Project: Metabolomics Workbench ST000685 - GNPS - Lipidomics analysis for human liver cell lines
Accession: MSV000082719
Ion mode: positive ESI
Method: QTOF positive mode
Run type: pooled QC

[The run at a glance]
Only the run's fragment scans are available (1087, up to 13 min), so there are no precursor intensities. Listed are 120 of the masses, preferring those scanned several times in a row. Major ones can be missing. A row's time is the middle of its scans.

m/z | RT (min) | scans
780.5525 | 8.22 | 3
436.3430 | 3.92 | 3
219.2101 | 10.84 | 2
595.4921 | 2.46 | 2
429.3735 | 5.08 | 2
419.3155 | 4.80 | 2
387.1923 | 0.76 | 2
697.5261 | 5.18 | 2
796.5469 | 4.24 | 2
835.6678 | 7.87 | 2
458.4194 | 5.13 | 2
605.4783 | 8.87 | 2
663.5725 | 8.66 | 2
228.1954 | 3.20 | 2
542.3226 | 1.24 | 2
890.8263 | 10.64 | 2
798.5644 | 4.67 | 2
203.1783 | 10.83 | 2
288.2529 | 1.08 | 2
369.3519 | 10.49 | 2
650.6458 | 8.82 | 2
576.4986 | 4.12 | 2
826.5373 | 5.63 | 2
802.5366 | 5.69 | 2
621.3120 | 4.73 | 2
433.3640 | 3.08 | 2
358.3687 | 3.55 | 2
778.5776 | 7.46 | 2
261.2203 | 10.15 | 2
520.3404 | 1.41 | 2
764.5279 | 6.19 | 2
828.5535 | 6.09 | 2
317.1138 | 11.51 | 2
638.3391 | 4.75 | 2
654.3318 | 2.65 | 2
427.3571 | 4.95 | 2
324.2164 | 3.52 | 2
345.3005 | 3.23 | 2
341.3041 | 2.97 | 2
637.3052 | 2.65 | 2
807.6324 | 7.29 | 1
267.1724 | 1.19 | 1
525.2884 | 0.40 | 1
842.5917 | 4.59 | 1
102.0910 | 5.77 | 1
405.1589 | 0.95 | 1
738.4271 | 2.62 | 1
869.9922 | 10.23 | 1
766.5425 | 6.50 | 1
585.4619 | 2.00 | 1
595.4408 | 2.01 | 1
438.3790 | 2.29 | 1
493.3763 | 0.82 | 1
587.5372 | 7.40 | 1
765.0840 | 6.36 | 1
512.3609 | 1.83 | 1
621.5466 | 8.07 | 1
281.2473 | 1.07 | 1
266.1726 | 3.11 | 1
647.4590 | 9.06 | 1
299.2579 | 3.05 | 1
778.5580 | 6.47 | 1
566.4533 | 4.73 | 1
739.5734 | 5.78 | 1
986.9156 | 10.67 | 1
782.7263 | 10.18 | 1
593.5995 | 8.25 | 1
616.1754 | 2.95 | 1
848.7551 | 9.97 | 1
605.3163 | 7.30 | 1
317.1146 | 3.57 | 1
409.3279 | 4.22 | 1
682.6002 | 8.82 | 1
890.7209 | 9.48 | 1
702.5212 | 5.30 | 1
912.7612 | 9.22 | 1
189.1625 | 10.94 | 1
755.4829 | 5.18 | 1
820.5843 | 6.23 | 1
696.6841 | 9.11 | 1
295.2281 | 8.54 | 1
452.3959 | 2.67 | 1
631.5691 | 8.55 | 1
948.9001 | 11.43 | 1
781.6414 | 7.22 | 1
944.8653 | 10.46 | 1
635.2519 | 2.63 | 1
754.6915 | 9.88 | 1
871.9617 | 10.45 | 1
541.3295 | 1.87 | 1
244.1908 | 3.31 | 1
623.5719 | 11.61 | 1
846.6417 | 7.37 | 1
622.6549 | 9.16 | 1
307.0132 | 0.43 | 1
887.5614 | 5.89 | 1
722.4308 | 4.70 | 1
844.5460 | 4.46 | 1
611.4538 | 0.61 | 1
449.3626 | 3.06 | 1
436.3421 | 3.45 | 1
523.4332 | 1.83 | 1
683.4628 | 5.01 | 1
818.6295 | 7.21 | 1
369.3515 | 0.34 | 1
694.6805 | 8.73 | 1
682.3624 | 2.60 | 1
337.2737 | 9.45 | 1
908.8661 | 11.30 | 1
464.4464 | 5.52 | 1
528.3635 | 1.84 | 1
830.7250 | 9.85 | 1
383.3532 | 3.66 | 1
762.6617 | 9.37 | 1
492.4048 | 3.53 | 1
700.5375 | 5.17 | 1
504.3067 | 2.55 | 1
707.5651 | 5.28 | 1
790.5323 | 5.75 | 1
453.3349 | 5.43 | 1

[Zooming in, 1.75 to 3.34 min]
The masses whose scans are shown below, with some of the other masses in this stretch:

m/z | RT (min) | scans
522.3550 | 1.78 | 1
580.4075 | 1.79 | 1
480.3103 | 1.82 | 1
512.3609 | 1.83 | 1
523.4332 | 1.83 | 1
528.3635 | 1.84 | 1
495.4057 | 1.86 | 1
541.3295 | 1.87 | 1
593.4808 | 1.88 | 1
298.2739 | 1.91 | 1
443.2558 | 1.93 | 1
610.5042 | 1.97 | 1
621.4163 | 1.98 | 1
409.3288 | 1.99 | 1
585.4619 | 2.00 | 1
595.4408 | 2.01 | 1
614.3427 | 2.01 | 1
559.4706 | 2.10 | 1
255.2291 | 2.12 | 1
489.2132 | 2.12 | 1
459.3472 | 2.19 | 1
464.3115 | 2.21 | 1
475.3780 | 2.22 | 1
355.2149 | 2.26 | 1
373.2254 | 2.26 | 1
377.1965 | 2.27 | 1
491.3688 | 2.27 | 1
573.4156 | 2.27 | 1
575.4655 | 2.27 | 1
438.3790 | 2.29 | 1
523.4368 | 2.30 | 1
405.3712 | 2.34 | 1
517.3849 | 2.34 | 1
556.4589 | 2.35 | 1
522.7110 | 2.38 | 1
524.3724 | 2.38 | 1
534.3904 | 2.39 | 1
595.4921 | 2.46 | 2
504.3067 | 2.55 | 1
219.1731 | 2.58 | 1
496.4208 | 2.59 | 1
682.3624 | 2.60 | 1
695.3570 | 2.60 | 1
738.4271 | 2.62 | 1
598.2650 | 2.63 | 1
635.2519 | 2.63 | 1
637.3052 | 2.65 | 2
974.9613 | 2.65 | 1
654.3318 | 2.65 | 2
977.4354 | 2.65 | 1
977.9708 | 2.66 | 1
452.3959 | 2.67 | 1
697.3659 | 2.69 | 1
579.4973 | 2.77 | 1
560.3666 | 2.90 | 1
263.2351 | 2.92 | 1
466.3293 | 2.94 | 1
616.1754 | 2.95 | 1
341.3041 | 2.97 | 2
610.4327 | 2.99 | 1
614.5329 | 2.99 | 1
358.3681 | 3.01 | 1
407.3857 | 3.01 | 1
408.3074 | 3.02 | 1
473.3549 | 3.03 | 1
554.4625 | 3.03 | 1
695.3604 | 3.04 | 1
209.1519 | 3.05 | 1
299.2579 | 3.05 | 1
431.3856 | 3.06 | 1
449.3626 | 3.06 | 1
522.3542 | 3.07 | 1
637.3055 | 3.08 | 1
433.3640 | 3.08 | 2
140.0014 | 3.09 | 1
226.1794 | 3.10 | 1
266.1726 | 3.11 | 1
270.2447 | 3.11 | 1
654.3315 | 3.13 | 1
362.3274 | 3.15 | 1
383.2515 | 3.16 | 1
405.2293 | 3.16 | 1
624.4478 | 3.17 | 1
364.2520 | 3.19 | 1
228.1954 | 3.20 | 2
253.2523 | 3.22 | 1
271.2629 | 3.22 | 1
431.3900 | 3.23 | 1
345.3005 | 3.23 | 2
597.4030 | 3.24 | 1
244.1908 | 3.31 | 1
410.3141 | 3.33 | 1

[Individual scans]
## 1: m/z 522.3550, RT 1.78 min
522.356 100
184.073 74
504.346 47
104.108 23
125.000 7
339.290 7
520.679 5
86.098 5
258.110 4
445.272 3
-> LPC 18:1, C26H52NO7P, [M+H]+; lysophosphatidylcholine by its class-specific fragments. The chain is known only by its carbons and double bonds.
Peak formulas, by exact mass: 125.000 C2H6O4P+ | 184.073 C5H15NO4P+ | 258.110 C8H21NO6P+ | 339.290 C21H39O3+ | 445.272 C23H42O6P+ | 504.346 C26H51NO6P+ | 522.356 precursor

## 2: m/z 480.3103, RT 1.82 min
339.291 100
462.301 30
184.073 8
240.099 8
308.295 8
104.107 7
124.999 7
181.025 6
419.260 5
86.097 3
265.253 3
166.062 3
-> Composition C23H47NO7P+; not identified further.

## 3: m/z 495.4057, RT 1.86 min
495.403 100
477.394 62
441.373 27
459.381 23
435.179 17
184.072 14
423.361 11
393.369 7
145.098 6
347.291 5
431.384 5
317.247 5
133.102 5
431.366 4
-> Likely formula C30H54O5 ([M+H]+, ion C30H55O5+). Estimated probability 0.78.
Peak formulas, by exact mass: 393.369 C26H49O2+ | 423.361 C30H47O+ | 441.373 C30H49O2+ | 459.381 C30H51O3+ | 477.394 C30H53O4+ | 495.403 precursor

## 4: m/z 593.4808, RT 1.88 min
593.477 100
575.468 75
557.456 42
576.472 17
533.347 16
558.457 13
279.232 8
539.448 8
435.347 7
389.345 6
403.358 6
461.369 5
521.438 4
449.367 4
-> Composition C36H65O6+; not identified further. Estimated probability 0.96.
Peak formulas, by exact mass: 279.232 C18H31O2+ | 403.358 C27H47O2+ | 435.347 C27H47O4+ | 539.448 C36H59O3+ | 557.456 C36H61O4+ | 575.468 C36H63O5+ | 593.477 precursor

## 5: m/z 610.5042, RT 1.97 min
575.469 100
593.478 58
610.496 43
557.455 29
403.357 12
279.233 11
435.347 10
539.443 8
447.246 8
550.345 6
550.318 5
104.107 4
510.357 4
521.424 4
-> Likely formula C36H64O6 ([M+NH4]+, ion C36H68NO6+). Estimated probability 0.95.
Peak formulas, by exact mass: 279.233 C18H31O2+ | 403.357 C27H47O2+ | 435.347 C27H47O4+ | 539.443 C36H59O3+ | 557.455 C36H61O4+ | 575.469 C36H63O5+ | 593.478 C36H65O6+ | 610.496 precursor

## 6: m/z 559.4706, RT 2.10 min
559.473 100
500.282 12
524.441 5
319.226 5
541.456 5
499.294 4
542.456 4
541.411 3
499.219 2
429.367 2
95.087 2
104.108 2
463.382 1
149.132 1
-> Neutral losses: H2O to 541.456. Fragments with one fitting formula: 149.132 C11H17+.

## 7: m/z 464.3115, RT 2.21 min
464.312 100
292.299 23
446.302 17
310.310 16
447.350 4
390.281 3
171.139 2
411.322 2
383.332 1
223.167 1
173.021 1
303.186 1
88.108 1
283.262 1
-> Probably LPE O-18:2, C23H46NO6P, as [M+H]+. Estimated probability 0.85.
Peak formulas, by exact mass: 173.021 C3H10O6P+ | 292.299 C20H38N+ | 310.310 C20H40NO+ | 446.302 C23H45NO5P+ | 464.312 precursor

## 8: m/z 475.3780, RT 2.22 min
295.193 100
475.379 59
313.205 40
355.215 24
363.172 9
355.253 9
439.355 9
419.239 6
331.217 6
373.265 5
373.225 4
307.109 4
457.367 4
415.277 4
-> Ion formula probably C30H51O4+. This spectrum alone may not be enough to confirm it. Much of the strong signal is not assigned to this ion.

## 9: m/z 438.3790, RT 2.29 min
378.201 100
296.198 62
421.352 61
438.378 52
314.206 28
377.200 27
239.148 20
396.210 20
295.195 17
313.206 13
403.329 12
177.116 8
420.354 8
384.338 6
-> Ion formula probably C23H52NO6+. This scan alone may not settle the call. Much of the strong signal is not assigned to this ion.

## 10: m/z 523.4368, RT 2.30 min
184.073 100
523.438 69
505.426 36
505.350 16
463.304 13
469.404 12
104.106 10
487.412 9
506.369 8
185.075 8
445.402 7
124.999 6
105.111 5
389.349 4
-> Neutral losses: H2O to 505.426, 3 H2O to 469.404. Fragments with one fitting formula: 104.106 C5H14NO+.

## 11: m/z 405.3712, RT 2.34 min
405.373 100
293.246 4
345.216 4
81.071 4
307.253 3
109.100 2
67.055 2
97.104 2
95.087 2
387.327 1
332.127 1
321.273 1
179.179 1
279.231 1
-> No annotation.

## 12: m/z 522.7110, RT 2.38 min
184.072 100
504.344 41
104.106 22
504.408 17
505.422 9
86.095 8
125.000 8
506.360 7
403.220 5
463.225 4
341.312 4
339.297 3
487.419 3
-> Fragments with one fitting formula: 104.106 C5H14NO+, 86.095 C5H12N+. Possible markers: 104.106 (choline).

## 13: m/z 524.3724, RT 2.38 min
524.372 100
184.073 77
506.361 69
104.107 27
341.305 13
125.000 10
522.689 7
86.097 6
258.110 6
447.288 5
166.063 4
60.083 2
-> [M+H]+ of LPC 18:0, C26H54NO7P (rule-based lipid annotation).
Peak formulas, by exact mass: 104.107 C5H14NO+ | 125.000 C2H6O4P+ | 166.063 C5H13NO3P+ | 184.073 C5H15NO4P+ | 341.305 C21H41O3+ | 447.288 C23H44O6P+ | 506.361 C26H53NO6P+ | 524.372 precursor

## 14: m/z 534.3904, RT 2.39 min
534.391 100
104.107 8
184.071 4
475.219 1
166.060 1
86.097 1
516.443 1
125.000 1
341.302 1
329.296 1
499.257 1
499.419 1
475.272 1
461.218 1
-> Fragments with one fitting formula: 104.107 C5H14NO+, 86.097 C5H12N+. Possible markers: 104.107 (choline).

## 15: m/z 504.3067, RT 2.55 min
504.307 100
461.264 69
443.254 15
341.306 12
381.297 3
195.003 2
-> C23H48NO7P, seen as [M+Na]+: LPE 18:0. The spectrum gives chain length, not branching or attachment site. Belongs to lysophosphatidylethanolamine.
Peak formulas, by exact mass: 195.003 C3H9NaO6P+ | 341.306 C21H41O3+ | 381.297 C21H42NaO4+ | 443.254 C21H41NaO6P+ | 461.264 C21H43NaO7P+ | 504.307 precursor

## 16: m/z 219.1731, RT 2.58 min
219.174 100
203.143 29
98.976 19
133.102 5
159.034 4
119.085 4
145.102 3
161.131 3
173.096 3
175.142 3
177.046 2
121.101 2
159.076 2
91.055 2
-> Composition C15H23O+; not identified further. Estimated probability 1.00.
Peak formulas, by exact mass: 91.055 C7H7+ | 119.085 C9H11+ | 121.101 C9H13+ | 133.102 C10H13+ | 161.131 C12H17+ | 203.143 C14H19O+ | 219.174 precursor

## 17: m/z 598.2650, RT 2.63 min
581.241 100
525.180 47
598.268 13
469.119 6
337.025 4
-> No annotation.

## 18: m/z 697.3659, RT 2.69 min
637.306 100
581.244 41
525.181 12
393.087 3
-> Tentative formulas, best first: C32H57O16+, score 0.43.

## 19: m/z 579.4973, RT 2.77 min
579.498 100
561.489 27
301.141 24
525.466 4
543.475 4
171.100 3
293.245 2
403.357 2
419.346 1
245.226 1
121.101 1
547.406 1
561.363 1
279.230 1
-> Ion C36H67O5+; neutral C36H66O5, RDBE 4; structure open.
Peak formulas, by exact mass: 121.101 C9H13+ | 245.226 C18H29+ | 279.230 C18H31O2+ | 293.245 C19H33O2+ | 403.357 C27H47O2+ | 525.466 C36H61O2+ | 543.475 C36H63O3+ | 561.489 C36H65O4+ | 579.498 precursor

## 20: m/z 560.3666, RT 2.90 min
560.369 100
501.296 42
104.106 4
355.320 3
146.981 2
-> Likely formula C27H56NO7P ([M+Na]+, ion C27H56NNaO7P+). Estimated probability 0.95. Class: Glycerophospholipids.
Peak formulas, by exact mass: 104.106 C5H14NO+ | 146.981 C2H5NaO4P+ | 355.320 C22H43O3+ | 501.296 C24H47NaO7P+ | 560.369 precursor

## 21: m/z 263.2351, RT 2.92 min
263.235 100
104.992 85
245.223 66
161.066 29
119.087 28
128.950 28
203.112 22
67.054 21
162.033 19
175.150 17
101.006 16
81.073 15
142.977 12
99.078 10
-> Neutral losses: H2O to 245.223. Fragments with one fitting formula: 67.054 C5H7+.

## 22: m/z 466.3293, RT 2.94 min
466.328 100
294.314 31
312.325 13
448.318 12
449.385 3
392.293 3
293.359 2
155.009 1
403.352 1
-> Likely formula C23H48NO6P ([M+H]+, ion C23H49NO6P+). Estimated probability 0.97. Class: Glycerophospholipids.
Peak formulas, by exact mass: 294.314 C20H40N+ | 312.325 C20H42NO+ | 392.293 C20H43NO4P+ | 448.318 C23H47NO5P+ | 466.328 precursor

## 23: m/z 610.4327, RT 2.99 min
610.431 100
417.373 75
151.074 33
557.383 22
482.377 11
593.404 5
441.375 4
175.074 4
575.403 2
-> Likely formula C34H56O8 ([M+NH4]+, ion C34H60NO8+). Estimated probability 1.00. Class: Prenol lipids.
Peak formulas, by exact mass: 151.074 C9H11O2+ | 175.074 C11H11O2+ | 417.373 C28H49O2+ | 482.377 C32H50O3+• | 557.383 C34H53O6+ | 593.404 C34H57O8+ | 610.431 precursor
Chance of each structure for C34H56O8 [M+NH4]+: Cc1c(OC2OC(C(=O)O)C(O)C(O)C2O)cc2c(c1C)OC(C)(CCCC(C)CCCC(C)CCCC(C)C)CC2 (in silico), p=0.19 | not listed, p=0.81

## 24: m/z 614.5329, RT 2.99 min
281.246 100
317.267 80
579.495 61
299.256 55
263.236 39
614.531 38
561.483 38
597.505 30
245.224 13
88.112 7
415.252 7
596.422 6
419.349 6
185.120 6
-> Composition C36H72NO6+; not identified further. Estimated probability 0.95.
Peak formulas, by exact mass: 245.224 C18H29+ | 263.236 C18H31O+ | 281.246 C18H33O2+ | 299.256 C18H35O3+ | 317.267 C18H37O4+ | 561.483 C36H65O4+ | 579.495 C36H67O5+ | 597.505 C36H69O6+ | 614.531 precursor

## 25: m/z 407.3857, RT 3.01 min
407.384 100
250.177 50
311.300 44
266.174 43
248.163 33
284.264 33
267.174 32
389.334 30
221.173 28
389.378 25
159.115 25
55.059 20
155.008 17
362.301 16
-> Not annotated.

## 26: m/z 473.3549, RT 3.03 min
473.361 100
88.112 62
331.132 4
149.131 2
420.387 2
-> Fragments with one fitting formula: 88.112 C5H14N+. Tentative formulas, best first: C32H45N2O+, score 0.22.

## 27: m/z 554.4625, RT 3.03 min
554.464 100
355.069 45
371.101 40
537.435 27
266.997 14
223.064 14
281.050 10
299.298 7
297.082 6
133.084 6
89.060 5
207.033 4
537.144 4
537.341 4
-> Neutral losses: NH3 to 537.435. Fragments with one fitting formula: 89.060 C4H9O2+.

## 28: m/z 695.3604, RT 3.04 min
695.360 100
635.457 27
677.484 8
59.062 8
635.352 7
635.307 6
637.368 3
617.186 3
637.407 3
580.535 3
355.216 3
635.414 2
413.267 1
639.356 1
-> Ion formula probably C35H57N2O8P2+. This ion alone may not settle the call.

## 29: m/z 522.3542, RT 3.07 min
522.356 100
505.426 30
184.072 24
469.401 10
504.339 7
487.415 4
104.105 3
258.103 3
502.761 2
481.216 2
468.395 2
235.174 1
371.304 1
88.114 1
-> Lipid: LPC 18:1 (C26H52NO7P, [M+H]+).
Peak formulas, by exact mass: 184.072 C5H15NO4P+ | 522.356 precursor

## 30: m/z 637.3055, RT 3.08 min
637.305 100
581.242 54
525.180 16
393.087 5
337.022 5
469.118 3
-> Ion formula probably C33H51O8P2+. This ion alone may not settle the call. Estimated probability 0.75.
Peak formulas, by exact mass: 337.022 C11H15O8P2+ | 393.087 C15H23O8P2+ | 469.118 C21H27O8P2+ | 525.180 C25H35O8P2+ | 581.242 C29H43O8P2+ | 637.305 precursor

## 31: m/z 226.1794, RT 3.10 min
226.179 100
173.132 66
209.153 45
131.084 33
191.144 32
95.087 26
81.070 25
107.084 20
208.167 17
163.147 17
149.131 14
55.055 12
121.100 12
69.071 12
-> Composition C13H24NO2+; not identified further. Estimated probability 1.00.
Peak formulas, by exact mass: 69.071 C5H9+ | 81.070 C6H9+ | 107.084 C8H11+ | 131.084 C10H11+ | 149.131 C11H17+ | 163.147 C12H19+ | 173.132 C13H17+ | 191.144 C13H19O+ | 209.153 C13H21O2+ | 226.179 precursor

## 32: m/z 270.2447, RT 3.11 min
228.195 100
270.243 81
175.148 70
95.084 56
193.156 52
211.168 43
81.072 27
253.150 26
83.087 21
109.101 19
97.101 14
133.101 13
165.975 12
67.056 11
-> Composition C16H32NO2+; not identified further. Estimated probability 0.90.
Peak formulas, by exact mass: 95.084 C7H11+ | 97.101 C7H13+ | 109.101 C8H13+ | 133.101 C10H13+ | 175.148 C13H19+ | 211.168 C13H23O2+ | 228.195 C13H26NO2+ | 270.243 precursor

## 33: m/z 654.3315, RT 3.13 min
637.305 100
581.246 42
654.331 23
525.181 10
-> Tentatively CC(C)(C)c1ccc(OP2(=O)OCC3(CO2)COP(=O)(Oc2ccc(C(C)(C)C)cc2C(C)(C)C)OC3)c(C(C)(C)C)c1 (C33H50O8P2, [M+NH4]+). Estimated probability 0.63.
Peak formulas, by exact mass: 525.181 C25H35O8P2+ | 637.305 C33H51O8P2+ | 654.331 precursor
Chance of each structure for C33H50O8P2 [M+NH4]+: CC(C)(C)c1ccc(OP2(=O)OCC3(CO2)COP(=O)(Oc2ccc(C(C)(C)C)cc2C(C)(C)C)OC3)c(C(C)(C)C)c1, p=0.63 | not listed, p=0.37

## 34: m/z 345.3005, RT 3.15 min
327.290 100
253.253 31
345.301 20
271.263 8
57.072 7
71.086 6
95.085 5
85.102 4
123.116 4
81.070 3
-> Composition C20H41O4+; not identified further. Estimated probability 1.00. Class: Glycerolipids.
Peak formulas, by exact mass: 71.086 C5H11+ | 85.102 C6H13+ | 95.085 C7H11+ | 253.253 C17H33O+ | 271.263 C17H35O2+ | 327.290 C20H39O3+ | 345.301 precursor

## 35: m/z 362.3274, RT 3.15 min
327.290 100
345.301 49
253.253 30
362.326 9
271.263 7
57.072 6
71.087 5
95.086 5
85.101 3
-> Probably MG 17:0, C20H40O4, as [M+NH4]+. Estimated probability 0.83.
Peak formulas, by exact mass: 95.086 C7H11+ | 253.253 C17H33O+ | 271.263 C17H35O2+ | 327.290 C20H39O3+ | 345.301 C20H41O4+ | 362.326 precursor

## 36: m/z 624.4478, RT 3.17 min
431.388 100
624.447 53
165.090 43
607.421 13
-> Likely formula C35H58O8 ([M+NH4]+, ion C35H62NO8+). Estimated probability 1.00. Class: Prenol lipids.
Peak formulas, by exact mass: 165.090 C10H13O2+ | 431.388 C29H51O2+ | 607.421 C35H59O8+ | 624.447 precursor
Chance of each structure for C35H58O8 [M+NH4]+: Cc1c(C)c2c(c(C)c1OC1OC(C(=O)O)C(O)C(O)C1O)CCC(C)(CCCC(C)CCCC(C)CCCC(C)C)O2 (in silico), p=0.23 | not listed, p=0.77

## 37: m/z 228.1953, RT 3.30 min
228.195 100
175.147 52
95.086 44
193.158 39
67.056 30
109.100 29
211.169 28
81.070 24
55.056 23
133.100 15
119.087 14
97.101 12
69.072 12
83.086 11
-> Composition C13H26NO2+; not identified further. Estimated probability 1.00. Class: Fatty Acyls.
Peak formulas, by exact mass: 81.070 C6H9+ | 83.086 C6H11+ | 95.086 C7H11+ | 97.101 C7H13+ | 109.100 C8H13+ | 133.100 C10H13+ | 175.147 C13H19+ | 193.158 C13H21O+ | 211.169 C13H23O2+ | 228.195 precursor

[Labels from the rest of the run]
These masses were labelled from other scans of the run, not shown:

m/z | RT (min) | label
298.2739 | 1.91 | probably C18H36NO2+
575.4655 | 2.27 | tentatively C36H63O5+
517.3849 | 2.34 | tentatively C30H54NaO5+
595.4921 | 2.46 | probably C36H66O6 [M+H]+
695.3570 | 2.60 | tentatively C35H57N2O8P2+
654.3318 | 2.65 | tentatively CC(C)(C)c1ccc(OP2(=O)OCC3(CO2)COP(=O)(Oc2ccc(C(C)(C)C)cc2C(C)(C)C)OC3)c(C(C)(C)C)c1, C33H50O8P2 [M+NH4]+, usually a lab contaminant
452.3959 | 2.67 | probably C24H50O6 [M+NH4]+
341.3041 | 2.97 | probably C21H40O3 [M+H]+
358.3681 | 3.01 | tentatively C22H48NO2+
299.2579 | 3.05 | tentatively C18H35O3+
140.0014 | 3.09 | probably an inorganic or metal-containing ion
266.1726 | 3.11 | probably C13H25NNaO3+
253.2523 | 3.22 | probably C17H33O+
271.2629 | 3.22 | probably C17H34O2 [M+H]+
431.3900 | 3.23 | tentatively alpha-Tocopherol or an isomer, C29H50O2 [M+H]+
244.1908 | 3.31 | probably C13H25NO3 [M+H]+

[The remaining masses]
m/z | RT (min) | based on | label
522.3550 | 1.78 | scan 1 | LPC 18:1, C26H52NO7P [M+H]+
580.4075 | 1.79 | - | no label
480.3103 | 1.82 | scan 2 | probably C23H47NO7P+
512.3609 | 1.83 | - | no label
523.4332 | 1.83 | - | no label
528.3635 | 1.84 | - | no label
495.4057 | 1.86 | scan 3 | probably C30H54O5 [M+H]+
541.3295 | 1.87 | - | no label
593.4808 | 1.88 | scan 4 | C36H65O6+
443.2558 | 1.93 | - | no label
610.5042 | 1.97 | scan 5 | probably C36H64O6 [M+NH4]+
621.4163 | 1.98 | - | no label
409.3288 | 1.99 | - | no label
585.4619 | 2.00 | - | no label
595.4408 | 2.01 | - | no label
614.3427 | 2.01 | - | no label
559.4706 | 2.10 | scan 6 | no label
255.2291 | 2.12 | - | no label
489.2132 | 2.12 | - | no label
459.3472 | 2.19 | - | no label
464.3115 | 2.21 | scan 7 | likely LPE O-18:2, C23H46NO6P [M+H]+
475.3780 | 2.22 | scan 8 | tentatively C30H51O4+ (the spectrum may be mixed)
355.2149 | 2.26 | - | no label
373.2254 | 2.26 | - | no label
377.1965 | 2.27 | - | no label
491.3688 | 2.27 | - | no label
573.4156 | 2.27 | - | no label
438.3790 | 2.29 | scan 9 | tentatively C23H52NO6+ (the spectrum may be mixed)
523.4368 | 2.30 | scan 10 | no label
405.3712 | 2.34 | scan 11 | no label
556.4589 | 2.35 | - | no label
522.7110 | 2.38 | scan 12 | no label
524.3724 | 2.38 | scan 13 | LPC 18:0, C26H54NO7P [M+H]+
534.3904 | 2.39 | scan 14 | no label
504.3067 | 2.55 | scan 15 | putatively LPE 18:0, C23H48NO7P [M+Na]+
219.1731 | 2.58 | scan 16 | C15H23O+
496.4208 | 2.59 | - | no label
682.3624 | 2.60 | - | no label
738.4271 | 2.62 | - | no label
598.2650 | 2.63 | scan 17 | no label
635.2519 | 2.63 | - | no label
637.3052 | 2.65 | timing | probably [M+H]+ of the molecule that gives 654.3318 (C33H50O8P2), usually a lab contaminant
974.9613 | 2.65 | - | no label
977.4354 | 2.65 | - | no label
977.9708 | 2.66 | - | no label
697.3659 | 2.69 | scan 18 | no label
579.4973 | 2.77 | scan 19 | C36H67O5+
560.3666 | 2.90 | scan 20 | probably C27H56NO7P [M+Na]+
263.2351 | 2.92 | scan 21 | no label
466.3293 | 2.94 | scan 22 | probably C23H48NO6P [M+H]+
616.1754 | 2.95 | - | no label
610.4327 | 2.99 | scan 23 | probably C34H56O8 [M+NH4]+
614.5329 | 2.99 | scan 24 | C36H72NO6+
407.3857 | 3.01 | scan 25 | no label
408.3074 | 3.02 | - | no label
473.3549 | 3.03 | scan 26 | no label
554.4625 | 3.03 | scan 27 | no label
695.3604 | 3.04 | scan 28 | tentatively C35H57N2O8P2+
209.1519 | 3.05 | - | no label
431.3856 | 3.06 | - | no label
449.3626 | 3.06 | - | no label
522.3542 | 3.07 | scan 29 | LPC 18:1, C26H52NO7P [M+H]+
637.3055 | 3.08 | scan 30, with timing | probably [M+H]+ of the molecule that gives 654.3315 (C33H50O8P2), usually a lab contaminant
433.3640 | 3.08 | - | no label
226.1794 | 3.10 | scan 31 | C13H24NO2+
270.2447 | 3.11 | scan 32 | C16H32NO2+
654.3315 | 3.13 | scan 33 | tentatively CC(C)(C)c1ccc(OP2(=O)OCC3(CO2)COP(=O)(Oc2ccc(C(C)(C)C)cc2C(C)(C)C)OC3)c(C(C)(C)C)c1, C33H50O8P2 [M+NH4]+, usually a lab contaminant
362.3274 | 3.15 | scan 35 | likely MG 17:0, C20H40O4 [M+NH4]+
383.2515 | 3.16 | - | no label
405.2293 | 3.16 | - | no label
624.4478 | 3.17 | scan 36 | probably C35H58O8 [M+NH4]+
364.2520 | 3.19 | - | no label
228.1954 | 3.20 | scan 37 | C13H26NO2+
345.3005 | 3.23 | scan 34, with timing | probably [M+H]+ of the molecule that gives 362.3274 (likely MG 17:0)
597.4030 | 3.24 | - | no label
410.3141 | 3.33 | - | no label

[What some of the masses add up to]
- At 2.65 min, 2 masses probably come from one molecule, tentatively CC(C)(C)c1ccc(OP2(=O)OCC3(CO2)COP(=O)(Oc2ccc(C(C)(C)C)cc2C(C)(C)C)OC3)c(C(C)(C)C)c1 (C33H50O8P2), usually a lab contaminant: 654.3318 [M+NH4]+ and 637.3052 [M+H]+.
- At 3.13 min, 2 masses probably come from one molecule, tentatively CC(C)(C)c1ccc(OP2(=O)OCC3(CO2)COP(=O)(Oc2ccc(C(C)(C)C)cc2C(C)(C)C)OC3)c(C(C)(C)C)c1 (C33H50O8P2), usually a lab contaminant: 654.3315 [M+NH4]+ and 637.3055 [M+H]+.
- At 3.15 min, 2 masses probably come from one molecule, likely MG 17:0 (C20H40O4): 362.3274 [M+NH4]+ and 345.3005 [M+H]+.